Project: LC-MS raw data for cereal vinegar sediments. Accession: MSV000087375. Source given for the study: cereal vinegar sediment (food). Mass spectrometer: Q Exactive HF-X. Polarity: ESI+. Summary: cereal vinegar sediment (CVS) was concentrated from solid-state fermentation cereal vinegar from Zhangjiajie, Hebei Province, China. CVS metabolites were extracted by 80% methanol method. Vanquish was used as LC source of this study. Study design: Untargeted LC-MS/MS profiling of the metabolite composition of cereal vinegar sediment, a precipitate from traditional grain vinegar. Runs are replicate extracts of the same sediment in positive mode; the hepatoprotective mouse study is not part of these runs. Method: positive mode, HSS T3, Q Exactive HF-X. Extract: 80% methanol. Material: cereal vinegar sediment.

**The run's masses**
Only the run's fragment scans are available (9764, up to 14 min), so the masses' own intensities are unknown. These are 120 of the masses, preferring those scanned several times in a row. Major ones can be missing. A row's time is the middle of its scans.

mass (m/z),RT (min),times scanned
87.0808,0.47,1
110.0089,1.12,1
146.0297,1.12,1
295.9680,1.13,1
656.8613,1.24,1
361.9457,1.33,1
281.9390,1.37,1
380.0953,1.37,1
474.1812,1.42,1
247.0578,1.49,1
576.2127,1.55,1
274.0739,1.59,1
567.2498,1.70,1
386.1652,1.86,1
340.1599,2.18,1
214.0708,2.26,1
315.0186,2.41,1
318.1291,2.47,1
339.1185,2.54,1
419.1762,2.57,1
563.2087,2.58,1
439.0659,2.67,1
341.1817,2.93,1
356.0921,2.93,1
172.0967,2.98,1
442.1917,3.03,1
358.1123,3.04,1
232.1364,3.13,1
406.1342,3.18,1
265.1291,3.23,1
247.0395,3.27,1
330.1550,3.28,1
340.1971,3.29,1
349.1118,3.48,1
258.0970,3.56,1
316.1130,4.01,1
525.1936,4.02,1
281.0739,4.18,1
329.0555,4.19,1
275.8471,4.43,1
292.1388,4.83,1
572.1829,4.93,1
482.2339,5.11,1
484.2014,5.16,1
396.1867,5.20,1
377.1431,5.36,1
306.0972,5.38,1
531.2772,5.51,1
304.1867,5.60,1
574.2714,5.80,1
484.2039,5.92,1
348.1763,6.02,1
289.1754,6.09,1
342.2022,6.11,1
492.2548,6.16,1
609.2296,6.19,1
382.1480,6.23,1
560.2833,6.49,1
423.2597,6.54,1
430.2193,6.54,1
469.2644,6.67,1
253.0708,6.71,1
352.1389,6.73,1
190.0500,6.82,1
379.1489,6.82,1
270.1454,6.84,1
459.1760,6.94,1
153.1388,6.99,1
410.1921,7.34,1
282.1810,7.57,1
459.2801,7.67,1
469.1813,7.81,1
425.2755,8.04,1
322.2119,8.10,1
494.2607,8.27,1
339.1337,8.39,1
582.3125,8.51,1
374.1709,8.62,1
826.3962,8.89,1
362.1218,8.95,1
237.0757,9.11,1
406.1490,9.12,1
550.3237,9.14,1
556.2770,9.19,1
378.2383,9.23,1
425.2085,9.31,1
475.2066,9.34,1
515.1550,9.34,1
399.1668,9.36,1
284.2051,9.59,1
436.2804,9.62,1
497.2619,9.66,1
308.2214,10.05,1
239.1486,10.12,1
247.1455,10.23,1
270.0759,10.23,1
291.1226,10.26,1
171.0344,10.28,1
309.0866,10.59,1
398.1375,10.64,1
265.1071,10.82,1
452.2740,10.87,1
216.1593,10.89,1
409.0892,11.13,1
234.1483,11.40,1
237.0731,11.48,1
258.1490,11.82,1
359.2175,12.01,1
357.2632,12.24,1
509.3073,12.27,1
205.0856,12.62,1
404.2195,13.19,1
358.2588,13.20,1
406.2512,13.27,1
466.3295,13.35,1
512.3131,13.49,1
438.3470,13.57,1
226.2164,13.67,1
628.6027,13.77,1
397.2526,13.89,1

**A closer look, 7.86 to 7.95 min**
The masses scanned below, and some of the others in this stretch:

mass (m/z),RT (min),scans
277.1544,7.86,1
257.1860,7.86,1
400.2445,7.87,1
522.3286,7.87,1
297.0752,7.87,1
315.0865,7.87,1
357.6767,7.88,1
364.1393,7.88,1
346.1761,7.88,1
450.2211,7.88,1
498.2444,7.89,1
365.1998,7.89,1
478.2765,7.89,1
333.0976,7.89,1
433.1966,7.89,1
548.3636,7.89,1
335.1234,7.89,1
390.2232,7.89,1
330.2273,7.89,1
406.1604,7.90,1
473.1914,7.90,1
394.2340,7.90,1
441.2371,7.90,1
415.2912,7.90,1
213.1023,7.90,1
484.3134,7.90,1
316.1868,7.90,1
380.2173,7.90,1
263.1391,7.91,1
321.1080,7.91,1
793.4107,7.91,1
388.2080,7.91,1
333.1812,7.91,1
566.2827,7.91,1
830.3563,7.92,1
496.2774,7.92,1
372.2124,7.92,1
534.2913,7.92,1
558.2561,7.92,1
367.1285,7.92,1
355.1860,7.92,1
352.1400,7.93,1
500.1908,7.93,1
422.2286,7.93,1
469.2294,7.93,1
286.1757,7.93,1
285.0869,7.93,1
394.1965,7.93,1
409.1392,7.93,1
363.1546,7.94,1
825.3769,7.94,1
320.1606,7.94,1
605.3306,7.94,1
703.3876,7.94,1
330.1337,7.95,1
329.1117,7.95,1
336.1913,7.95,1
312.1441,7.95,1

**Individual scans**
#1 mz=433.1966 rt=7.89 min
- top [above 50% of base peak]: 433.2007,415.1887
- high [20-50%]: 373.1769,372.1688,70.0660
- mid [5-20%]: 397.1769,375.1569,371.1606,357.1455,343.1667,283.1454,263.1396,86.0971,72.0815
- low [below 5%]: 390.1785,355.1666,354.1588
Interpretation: Ion formula probably C22H29N2O7+.
Peak formulas, by exact mass:
433.2007 C22H29N2O7+ precursor
415.1887 C22H27N2O6+ (H2O lost)
397.1769 C22H25N2O5+ (2 H2O lost)
375.1569 C19H23N2O6+ (C3H6O lost)
373.1769 C20H25N2O5+ (C2H4O2 lost)
372.1688 C20H24N2O5+•
371.1606 C20H23N2O5+ (C2H6O2 lost)
357.1455 C19H21N2O5+ (C3H8O2 lost)
355.1666 C20H23N2O4+ (C2H6O3 lost)
343.1667 C19H23N2O4+ (C3H6O3 lost)
283.1454 C17H19N2O2+ (C5H10O5 lost)
263.1396 C14H19N2O3+ (C8H10O4 lost)
86.0971 C5H12N+
72.0815 C4H10N+
70.0660 C4H8N+

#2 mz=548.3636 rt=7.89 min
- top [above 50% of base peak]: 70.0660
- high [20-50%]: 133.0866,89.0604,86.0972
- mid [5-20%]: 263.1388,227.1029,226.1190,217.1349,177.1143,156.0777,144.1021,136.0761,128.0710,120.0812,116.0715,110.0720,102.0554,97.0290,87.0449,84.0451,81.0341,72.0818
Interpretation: Ion formula probably C24H54NO12+. This spectrum alone may not be enough to confirm it.
Peak formulas, by exact mass:
133.0866 C6H13O3+
97.0290 C5H5O2+
89.0604 C4H9O2+
87.0449 C4H7O2+
81.0341 C5H5O+

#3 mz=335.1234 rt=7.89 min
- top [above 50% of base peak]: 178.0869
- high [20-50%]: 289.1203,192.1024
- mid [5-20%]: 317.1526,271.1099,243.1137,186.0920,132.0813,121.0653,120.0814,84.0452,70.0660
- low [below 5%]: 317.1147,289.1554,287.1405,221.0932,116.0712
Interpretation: Ion C16H19N2O6+, likely [M+H]+ of C16H18N2O6; structure open.
Peak formulas, by exact mass:
317.1147 C16H17N2O5+ (H2O lost)
289.1203 C15H17N2O4+ (CH2O2 lost)
271.1099 C15H15N2O3+ (CH2O2 + H2O lost)
243.1137 C14H15N2O2+ (C2H4O4 lost)
221.0932 C11H13N2O3+ (C5H6O3 lost)
192.1024 C11H14NO2+ (C5H5NO4 lost)
186.0920 C12H12NO+ (C4H7NO5 lost)
178.0869 C10H12NO2+ (C6H7NO4 lost)
132.0813 C9H10N+
121.0653 C8H9O+
120.0814 C8H10N+
116.0712 C5H10NO2+
84.0452 C4H6NO+
70.0660 C4H8N+

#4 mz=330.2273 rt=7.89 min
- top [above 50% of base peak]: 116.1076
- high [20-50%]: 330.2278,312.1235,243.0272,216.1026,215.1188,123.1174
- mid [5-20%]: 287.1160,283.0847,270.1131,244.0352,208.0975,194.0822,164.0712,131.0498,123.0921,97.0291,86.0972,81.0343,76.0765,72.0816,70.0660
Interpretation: Ion formula probably C17H32NO5+.
Peak formulas, by exact mass:
330.2278 C17H32NO5+ precursor
164.0712 C9H10NO2+
131.0498 C9H7O+
123.1174 C9H15+
116.1076 C6H14NO+
97.0291 C5H5O2+
86.0972 C5H12N+
81.0343 C5H5O+
76.0765 C3H10NO+
72.0816 C4H10N+
70.0660 C4H8N+

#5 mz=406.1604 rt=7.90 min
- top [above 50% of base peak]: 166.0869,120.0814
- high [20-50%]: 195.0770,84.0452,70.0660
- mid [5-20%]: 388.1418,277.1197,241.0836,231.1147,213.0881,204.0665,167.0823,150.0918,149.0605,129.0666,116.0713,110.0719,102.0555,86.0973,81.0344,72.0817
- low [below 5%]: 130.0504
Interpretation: The ion is C19H24N3O7+.
Peak formulas, by exact mass:
277.1197 C14H17N2O4+ (C5H7NO3 lost)
241.0836 C10H13N2O5+ (C9H11NO2 lost)
231.1147 C13H15N2O2+ (C6H9NO5 lost)
213.0881 C9H13N2O4+ (C10H11NO3 lost)
204.0665 C11H10NO3+
195.0770 C9H11N2O3+
167.0823 C8H11N2O2+
166.0869 C9H12NO2+
150.0918 C9H12NO+
149.0605 C9H9O2+
130.0504 C5H8NO3+
129.0666 C5H9N2O2+
120.0814 C8H10N+
116.0713 C5H10NO2+
110.0719 C5H8N3+
102.0555 C4H8NO2+
86.0973 C5H12N+
84.0452 C4H6NO+
81.0344 C5H5O+
72.0817 C4H10N+
70.0660 C4H8N+

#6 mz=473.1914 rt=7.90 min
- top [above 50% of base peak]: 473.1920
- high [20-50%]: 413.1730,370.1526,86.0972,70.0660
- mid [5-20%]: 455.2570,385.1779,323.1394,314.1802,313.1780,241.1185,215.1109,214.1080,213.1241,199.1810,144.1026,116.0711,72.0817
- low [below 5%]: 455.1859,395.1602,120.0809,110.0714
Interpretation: Ion C24H29N2O8+, likely [M+H]+ of C24H28N2O8; structure open.
Peak formulas, by exact mass:
473.1920 C24H29N2O8+ precursor
413.1730 C22H25N2O6+ (C2H4O2 lost)
385.1779 C21H25N2O5+ (C3H4O3 lost)
370.1526 C17H24NO8+ (C7H5N lost)
323.1394 C19H19N2O3+ (C5H10O5 lost)
314.1802 C22H22N2+•
241.1185 C11H17N2O4+
214.1080 C10H16NO4+
213.1241 C10H17N2O3+
144.1026 C7H14NO2+
120.0809 C8H10N+
116.0711 C5H10NO2+
86.0972 C5H12N+
72.0817 C4H10N+
70.0660 C4H8N+

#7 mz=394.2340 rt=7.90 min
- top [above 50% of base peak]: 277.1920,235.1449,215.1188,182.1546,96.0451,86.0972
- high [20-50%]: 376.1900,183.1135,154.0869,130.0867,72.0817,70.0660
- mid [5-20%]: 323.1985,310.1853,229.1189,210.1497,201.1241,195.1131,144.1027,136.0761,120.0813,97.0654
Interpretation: Small ions: 154.0869 C8H12NO2+, 144.1027 C7H14NO2+, 136.0761 C8H10NO+, 130.0867 C6H12NO2+, 120.0813 C8H10N+, 97.0654 C6H9O+, 96.0451 C5H6NO+, 86.0972 C5H12N+, 72.0817 C4H10N+, 70.0660 C4H8N+. Commonly read as 136.0761 (tyrosine immonium), 86.0972 (leucine or isoleucine immonium), 70.0660 (proline immonium), though other structures fit. Ranked ion formulas (unconfirmed): C20H32N3O5+ 0.17. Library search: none.

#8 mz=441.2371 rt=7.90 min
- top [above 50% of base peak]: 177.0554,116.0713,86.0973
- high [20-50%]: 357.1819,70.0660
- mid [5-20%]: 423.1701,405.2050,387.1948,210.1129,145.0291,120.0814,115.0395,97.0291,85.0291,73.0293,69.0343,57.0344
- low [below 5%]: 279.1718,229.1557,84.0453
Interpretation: Small ions: 120.0814 C8H10N+, 116.0713 C5H10NO2+, 115.0395 C5H7O3+, 97.0291 C5H5O2+, 86.0973 C5H12N+, 85.0291 C4H5O2+, 73.0293 C3H5O2+, 70.0660 C4H8N+, 69.0343 C4H5O+. Commonly read as 86.0973 (leucine or isoleucine immonium), 70.0660 (proline immonium), though other structures fit. Ranked ion formulas (unconfirmed): C25H33N2O5+ 0.11. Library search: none.

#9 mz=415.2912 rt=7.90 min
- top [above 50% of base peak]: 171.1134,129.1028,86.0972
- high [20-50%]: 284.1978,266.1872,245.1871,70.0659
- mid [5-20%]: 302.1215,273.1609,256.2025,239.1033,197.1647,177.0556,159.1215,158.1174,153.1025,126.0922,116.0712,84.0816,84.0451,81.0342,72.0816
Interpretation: Ion C20H39N4O5+, likely [M+H]+ of C20H38N4O5; structure open.
Peak formulas, by exact mass:
284.1978 C14H26N3O3+ (C6H13NO2 lost)
266.1872 C14H24N3O2+ (C6H15NO3 lost)
256.2025 C13H26N3O2+ (C7H13NO3 lost)
245.1871 C12H25N2O3+ (C8H14N2O2 lost)
197.1647 C11H21N2O+
177.0556 C10H9O3+
171.1134 C8H15N2O2+
158.1174 C8H16NO2+
153.1025 C8H13N2O+
129.1028 C6H13N2O+
126.0922 C7H12NO+
116.0712 C5H10NO2+
86.0972 C5H12N+
84.0816 C5H10N+
84.0451 C4H6NO+
81.0342 C5H5O+
72.0816 C4H10N+
70.0659 C4H8N+

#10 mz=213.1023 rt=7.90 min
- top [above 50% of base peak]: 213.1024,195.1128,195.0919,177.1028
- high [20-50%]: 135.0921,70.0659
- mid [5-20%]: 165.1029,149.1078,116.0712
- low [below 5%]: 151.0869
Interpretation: Ion C13H13N2O+, likely [M+H]+ of C13H12N2O; structure open.

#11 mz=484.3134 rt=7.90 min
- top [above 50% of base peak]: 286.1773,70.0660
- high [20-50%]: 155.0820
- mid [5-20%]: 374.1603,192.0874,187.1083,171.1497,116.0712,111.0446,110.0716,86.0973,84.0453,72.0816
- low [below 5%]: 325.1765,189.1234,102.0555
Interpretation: Ion C23H42N5O6+, likely [M+H]+ of C23H41N5O6; structure open.
Peak formulas, by exact mass:
325.1765 C16H25N2O5+ (C7H17N3O lost)
286.1773 C13H24N3O4+ (C10H18N2O2 lost)
192.0874 C7H14NO5+
189.1234 C8H17N2O3+
187.1083 C8H15N2O3+
171.1497 C9H19N2O+
155.0820 C7H11N2O2+
116.0712 C5H10NO2+
111.0446 C6H7O2+
110.0716 C5H8N3+
102.0555 C4H8NO2+
86.0973 C5H12N+
84.0453 C4H6NO+
72.0816 C4H10N+
70.0660 C4H8N+

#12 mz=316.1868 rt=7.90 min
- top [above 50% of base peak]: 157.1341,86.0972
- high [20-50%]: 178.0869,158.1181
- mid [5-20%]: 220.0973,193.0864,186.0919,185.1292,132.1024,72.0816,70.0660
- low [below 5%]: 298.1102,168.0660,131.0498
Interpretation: Ion C14H26N3O5+, likely [M+H]+ of C14H25N3O5; structure open.
Peak formulas, by exact mass:
220.0973 C12H14NO3+
193.0864 C11H13O3+
186.0919 C12H12NO+
185.1292 C9H17N2O2+ (C5H9NO3 lost)
168.0660 C8H10NO3+ (C6H16N2O2 lost)
158.1181 C8H16NO2+ (C6H10N2O3 lost)
157.1341 C8H17N2O+ (C6H9NO4 lost)
132.1024 C6H14NO2+ (C8H12N2O3 lost)
131.0498 C9H7O+
86.0972 C5H12N+
72.0816 C4H10N+
70.0660 C4H8N+

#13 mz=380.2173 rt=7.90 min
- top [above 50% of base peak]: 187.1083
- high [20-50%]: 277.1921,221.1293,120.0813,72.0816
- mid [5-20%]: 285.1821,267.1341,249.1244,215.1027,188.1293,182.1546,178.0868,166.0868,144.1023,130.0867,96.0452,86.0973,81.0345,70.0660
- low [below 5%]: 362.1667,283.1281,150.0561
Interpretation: Small ions: 144.1023 C7H14NO2+, 130.0867 C6H12NO2+, 120.0813 C8H10N+, 96.0452 C5H6NO+, 86.0973 C5H12N+, 72.0816 C4H10N+, 70.0660 C4H8N+. Commonly read as 120.0813 (phenylalanine immonium), 86.0973 (leucine or isoleucine immonium), though other structures fit. Ranked ion formulas (unconfirmed): C19H30N3O5+ 0.41. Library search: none.

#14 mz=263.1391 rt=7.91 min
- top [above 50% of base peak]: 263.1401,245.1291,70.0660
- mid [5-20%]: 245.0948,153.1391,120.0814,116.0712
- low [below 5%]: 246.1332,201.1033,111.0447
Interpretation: The ion is C14H19N2O3+. Class: Carboxylic acids and derivatives.
Peak formulas, by exact mass:
263.1401 C14H19N2O3+ precursor
245.1291 C14H17N2O2+ (H2O lost)
201.1033 C12H13N2O+ (C2H6O2 lost)
120.0814 C8H10N+ (C6H9NO3 lost)
116.0712 C5H10NO2+ (C9H9NO lost)
111.0447 C6H7O2+ (C8H12N2O lost)
70.0660 C4H8N+ (C10H11NO3 lost)

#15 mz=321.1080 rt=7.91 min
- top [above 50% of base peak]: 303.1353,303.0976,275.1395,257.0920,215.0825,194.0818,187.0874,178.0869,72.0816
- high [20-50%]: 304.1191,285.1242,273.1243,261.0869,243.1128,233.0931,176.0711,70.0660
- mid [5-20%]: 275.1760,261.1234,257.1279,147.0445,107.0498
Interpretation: The ion is C15H17N2O6+.
Peak formulas, by exact mass:
233.0931 C12H13N2O3+ (C3H4O3 lost)
215.0825 C12H11N2O2+ (C3H6O4 lost)
194.0818 C10H12NO3+ (C5H5NO3 lost)
187.0874 C11H11N2O+ (C4H6O5 lost)
178.0869 C10H12NO2+ (C5H5NO4 lost)
176.0711 C10H10NO2+ (C5H7NO4 lost)
147.0445 C9H7O2+ (C6H10N2O4 lost)
107.0498 C7H7O+
72.0816 C4H10N+
70.0660 C4H8N+

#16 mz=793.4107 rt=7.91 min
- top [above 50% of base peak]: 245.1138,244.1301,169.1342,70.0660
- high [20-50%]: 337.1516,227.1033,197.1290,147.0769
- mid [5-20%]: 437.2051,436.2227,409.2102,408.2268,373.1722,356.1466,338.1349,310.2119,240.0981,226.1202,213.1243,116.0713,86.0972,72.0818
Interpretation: Small ions: 169.1342 C9H17N2O+, 147.0769 C5H11N2O3+, 116.0713 C5H10NO2+, 86.0972 C5H12N+, 70.0660 C4H8N+. Commonly read as 86.0972 (leucine or isoleucine immonium), 70.0660 (proline immonium), though other structures fit. Formula: undetermined. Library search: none.

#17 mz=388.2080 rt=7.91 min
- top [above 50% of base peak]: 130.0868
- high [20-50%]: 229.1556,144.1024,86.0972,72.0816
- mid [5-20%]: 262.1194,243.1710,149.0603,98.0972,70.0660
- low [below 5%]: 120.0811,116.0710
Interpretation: Ion formula probably C17H30N3O7+.
Peak formulas, by exact mass:
243.1710 C12H23N2O3+ (C5H7NO4 lost)
229.1556 C11H21N2O3+ (C6H9NO4 lost)
149.0603 C9H9O2+
144.1024 C7H14NO2+
130.0868 C6H12NO2+
120.0811 C8H10N+
116.0710 C5H10NO2+
98.0972 C6H12N+
86.0972 C5H12N+
72.0816 C4H10N+
70.0660 C4H8N+

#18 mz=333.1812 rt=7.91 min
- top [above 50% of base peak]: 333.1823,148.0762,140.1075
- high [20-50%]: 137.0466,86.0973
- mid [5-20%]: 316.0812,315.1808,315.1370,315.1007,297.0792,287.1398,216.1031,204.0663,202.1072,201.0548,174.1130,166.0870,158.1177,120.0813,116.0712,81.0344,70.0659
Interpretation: Ion formula probably C18H25N2O4+. Another ion of the same compound would help confirm this.
Peak formulas, by exact mass:
333.1823 C18H25N2O4+ precursor
287.1398 C16H19N2O3+ (C2H6O lost)
216.1031 C13H14NO2+ (C5H11NO2 lost)
204.0663 C11H10NO3+ (C7H15NO lost)
201.0548 C12H9O3+ (C6H16N2O lost)
174.1130 C8H16NO3+ (C10H9NO lost)
166.0870 C9H12NO2+ (C9H13NO2 lost)
158.1177 C8H16NO2+ (C10H9NO2 lost)
148.0762 C9H10NO+ (C9H15NO3 lost)
140.1075 C8H14NO+ (C10H11NO3 lost)
120.0813 C8H10N+
116.0712 C5H10NO2+
86.0973 C5H12N+
81.0344 C5H5O+
70.0659 C4H8N+

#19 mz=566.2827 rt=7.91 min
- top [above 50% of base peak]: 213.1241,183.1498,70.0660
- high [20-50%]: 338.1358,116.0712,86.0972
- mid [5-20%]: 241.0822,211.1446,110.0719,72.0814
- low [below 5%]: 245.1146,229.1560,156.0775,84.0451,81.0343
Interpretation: Small ions: 116.0712 C5H10NO2+, 110.0719 C5H8N3+, 86.0972 C5H12N+, 72.0814 C4H10N+, 70.0660 C4H8N+. Commonly read as 86.0972 (leucine or isoleucine immonium), 70.0660 (proline immonium), though other structures fit. Formula: undetermined. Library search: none.

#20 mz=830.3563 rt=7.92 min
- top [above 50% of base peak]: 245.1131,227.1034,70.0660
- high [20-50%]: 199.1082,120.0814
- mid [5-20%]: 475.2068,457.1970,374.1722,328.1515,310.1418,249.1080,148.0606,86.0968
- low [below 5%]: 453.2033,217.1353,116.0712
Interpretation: Small ions: 120.0814 C8H10N+, 86.0968 C5H12N+, 70.0660 C4H8N+. Commonly read as 120.0814 (phenylalanine immonium), 70.0660 (proline immonium), though other structures fit. Formula: undetermined. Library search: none.

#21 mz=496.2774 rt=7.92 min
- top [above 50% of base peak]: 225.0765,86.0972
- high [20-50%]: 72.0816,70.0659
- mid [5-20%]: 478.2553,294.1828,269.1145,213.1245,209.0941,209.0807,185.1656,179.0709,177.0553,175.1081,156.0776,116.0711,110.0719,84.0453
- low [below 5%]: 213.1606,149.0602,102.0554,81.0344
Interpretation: Small ions: 156.0776 C6H10N3O2+, 116.0711 C5H10NO2+, 110.0719 C5H8N3+, 86.0972 C5H12N+, 84.0453 C4H6NO+, 72.0816 C4H10N+, 70.0659 C4H8N+. Commonly read as 86.0972 (leucine or isoleucine immonium), 70.0659 (proline immonium), though other structures fit. Formula: undetermined. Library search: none.

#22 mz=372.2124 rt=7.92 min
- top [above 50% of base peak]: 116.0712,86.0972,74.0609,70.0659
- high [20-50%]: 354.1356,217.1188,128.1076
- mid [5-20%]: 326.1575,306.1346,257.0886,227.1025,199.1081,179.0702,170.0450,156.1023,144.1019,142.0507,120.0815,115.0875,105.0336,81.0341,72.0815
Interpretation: Ion C17H30N3O6+, likely [M+H]+ of C17H29N3O6; structure open. Class: Carboxylic acids and derivatives.
Peak formulas, by exact mass:
217.1188 C9H17N2O4+ (C8H13NO2 lost)
199.1081 C9H15N2O3+ (C8H15NO3 lost)
179.0702 C10H11O3+ (C7H19N3O3 lost)
170.0450 C7H8NO4+
156.1023 C8H14NO2+
144.1019 C7H14NO2+
142.0507 C6H8NO3+
128.1076 C7H14NO+
120.0815 C8H10N+
116.0712 C5H10NO2+
115.0875 C5H11N2O+
105.0336 C7H5O+
86.0972 C5H12N+
81.0341 C5H5O+
74.0609 C3H8NO+
72.0815 C4H10N+
70.0659 C4H8N+

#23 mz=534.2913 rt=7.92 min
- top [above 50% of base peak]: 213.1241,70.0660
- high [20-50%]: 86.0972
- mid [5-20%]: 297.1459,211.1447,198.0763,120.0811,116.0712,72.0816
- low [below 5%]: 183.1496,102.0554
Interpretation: Ion formula probably C26H40N5O7+.
Peak formulas, by exact mass:
297.1459 C14H21N2O5+
213.1241 C10H17N2O3+
211.1447 C11H19N2O2+
198.0763 C9H12NO4+
183.1496 C10H19N2O+
120.0811 C8H10N+
116.0712 C5H10NO2+
102.0554 C4H8NO2+
86.0972 C5H12N+
72.0816 C4H10N+
70.0660 C4H8N+

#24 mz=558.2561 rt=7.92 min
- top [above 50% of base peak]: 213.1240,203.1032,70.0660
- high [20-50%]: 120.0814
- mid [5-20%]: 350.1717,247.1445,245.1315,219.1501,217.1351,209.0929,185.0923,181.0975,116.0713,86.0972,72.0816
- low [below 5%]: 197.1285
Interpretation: Small ions: 120.0814 C8H10N+, 116.0713 C5H10NO2+, 86.0972 C5H12N+, 72.0816 C4H10N+, 70.0660 C4H8N+. Commonly read as 120.0814 (phenylalanine immonium), 70.0660 (proline immonium), though other structures fit. Formula: undetermined. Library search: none.

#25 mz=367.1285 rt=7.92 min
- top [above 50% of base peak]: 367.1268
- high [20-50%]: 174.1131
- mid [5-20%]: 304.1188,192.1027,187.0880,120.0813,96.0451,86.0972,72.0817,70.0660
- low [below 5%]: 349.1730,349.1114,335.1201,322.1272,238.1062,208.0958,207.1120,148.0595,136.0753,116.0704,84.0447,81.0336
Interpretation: Ranked ion formulas (unconfirmed): C20H19N2O5+ 0.54. The first would be C20H18N2O5 as [M+H]+. Assuming C20H19N2O5+: assigned product ions: 192.1027 C11H14NO2+, 187.0880 C11H11N2O+, 120.0813 C8H10N+, 116.0704 C5H10NO2+, 96.0451 C5H6NO+, 84.0447 C4H6NO+, 81.0336 C5H5O+, 72.0817 C4H10N+, 70.0660 C4H8N+. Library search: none.

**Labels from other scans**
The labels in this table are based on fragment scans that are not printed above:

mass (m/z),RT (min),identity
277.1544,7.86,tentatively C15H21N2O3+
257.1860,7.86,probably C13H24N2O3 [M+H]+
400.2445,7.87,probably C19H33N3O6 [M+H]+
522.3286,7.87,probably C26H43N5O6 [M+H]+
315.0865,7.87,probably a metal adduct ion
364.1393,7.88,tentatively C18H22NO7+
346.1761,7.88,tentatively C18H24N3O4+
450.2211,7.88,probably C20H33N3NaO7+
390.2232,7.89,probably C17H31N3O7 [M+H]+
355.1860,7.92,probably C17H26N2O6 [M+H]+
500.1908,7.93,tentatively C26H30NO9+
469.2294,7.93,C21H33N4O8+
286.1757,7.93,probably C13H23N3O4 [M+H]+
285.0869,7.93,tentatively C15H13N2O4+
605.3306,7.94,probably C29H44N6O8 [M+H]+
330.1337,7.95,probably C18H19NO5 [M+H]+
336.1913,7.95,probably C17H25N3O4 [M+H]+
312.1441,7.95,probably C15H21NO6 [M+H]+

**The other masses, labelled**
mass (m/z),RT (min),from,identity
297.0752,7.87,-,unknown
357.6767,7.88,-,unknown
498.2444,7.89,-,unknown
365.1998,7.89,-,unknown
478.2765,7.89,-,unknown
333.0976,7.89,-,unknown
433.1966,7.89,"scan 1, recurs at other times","tentatively C22H29N2O7+ (perhaps background, or a peak's tail)"
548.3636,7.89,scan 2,tentatively C24H54NO12+
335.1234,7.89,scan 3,probably C16H18N2O6 [M+H]+
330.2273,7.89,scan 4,tentatively C17H32NO5+
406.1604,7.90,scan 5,C19H24N3O7+
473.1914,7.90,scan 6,probably C24H28N2O8 [M+H]+
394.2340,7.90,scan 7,unknown
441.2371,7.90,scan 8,unknown
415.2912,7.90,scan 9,probably C20H38N4O5 [M+H]+
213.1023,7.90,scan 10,probably C13H12N2O [M+H]+
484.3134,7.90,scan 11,probably C23H41N5O6 [M+H]+
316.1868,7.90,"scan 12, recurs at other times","probably C14H25N3O5 [M+H]+ (perhaps background, or a peak's tail)"
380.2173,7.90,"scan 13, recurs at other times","unknown (perhaps background, or a peak's tail)"
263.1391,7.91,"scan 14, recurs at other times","C14H19N2O3+ (perhaps background, or a peak's tail)"
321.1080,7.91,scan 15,C15H17N2O6+
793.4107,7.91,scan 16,unknown
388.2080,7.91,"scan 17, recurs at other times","tentatively C17H30N3O7+ (perhaps background, or a peak's tail)"
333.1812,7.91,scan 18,tentatively C18H25N2O4+
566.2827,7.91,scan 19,unknown
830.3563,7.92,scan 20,unknown
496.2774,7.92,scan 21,unknown
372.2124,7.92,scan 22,probably C17H29N3O6 [M+H]+
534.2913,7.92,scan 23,tentatively C26H40N5O7+
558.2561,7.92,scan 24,unknown
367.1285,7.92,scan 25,unknown
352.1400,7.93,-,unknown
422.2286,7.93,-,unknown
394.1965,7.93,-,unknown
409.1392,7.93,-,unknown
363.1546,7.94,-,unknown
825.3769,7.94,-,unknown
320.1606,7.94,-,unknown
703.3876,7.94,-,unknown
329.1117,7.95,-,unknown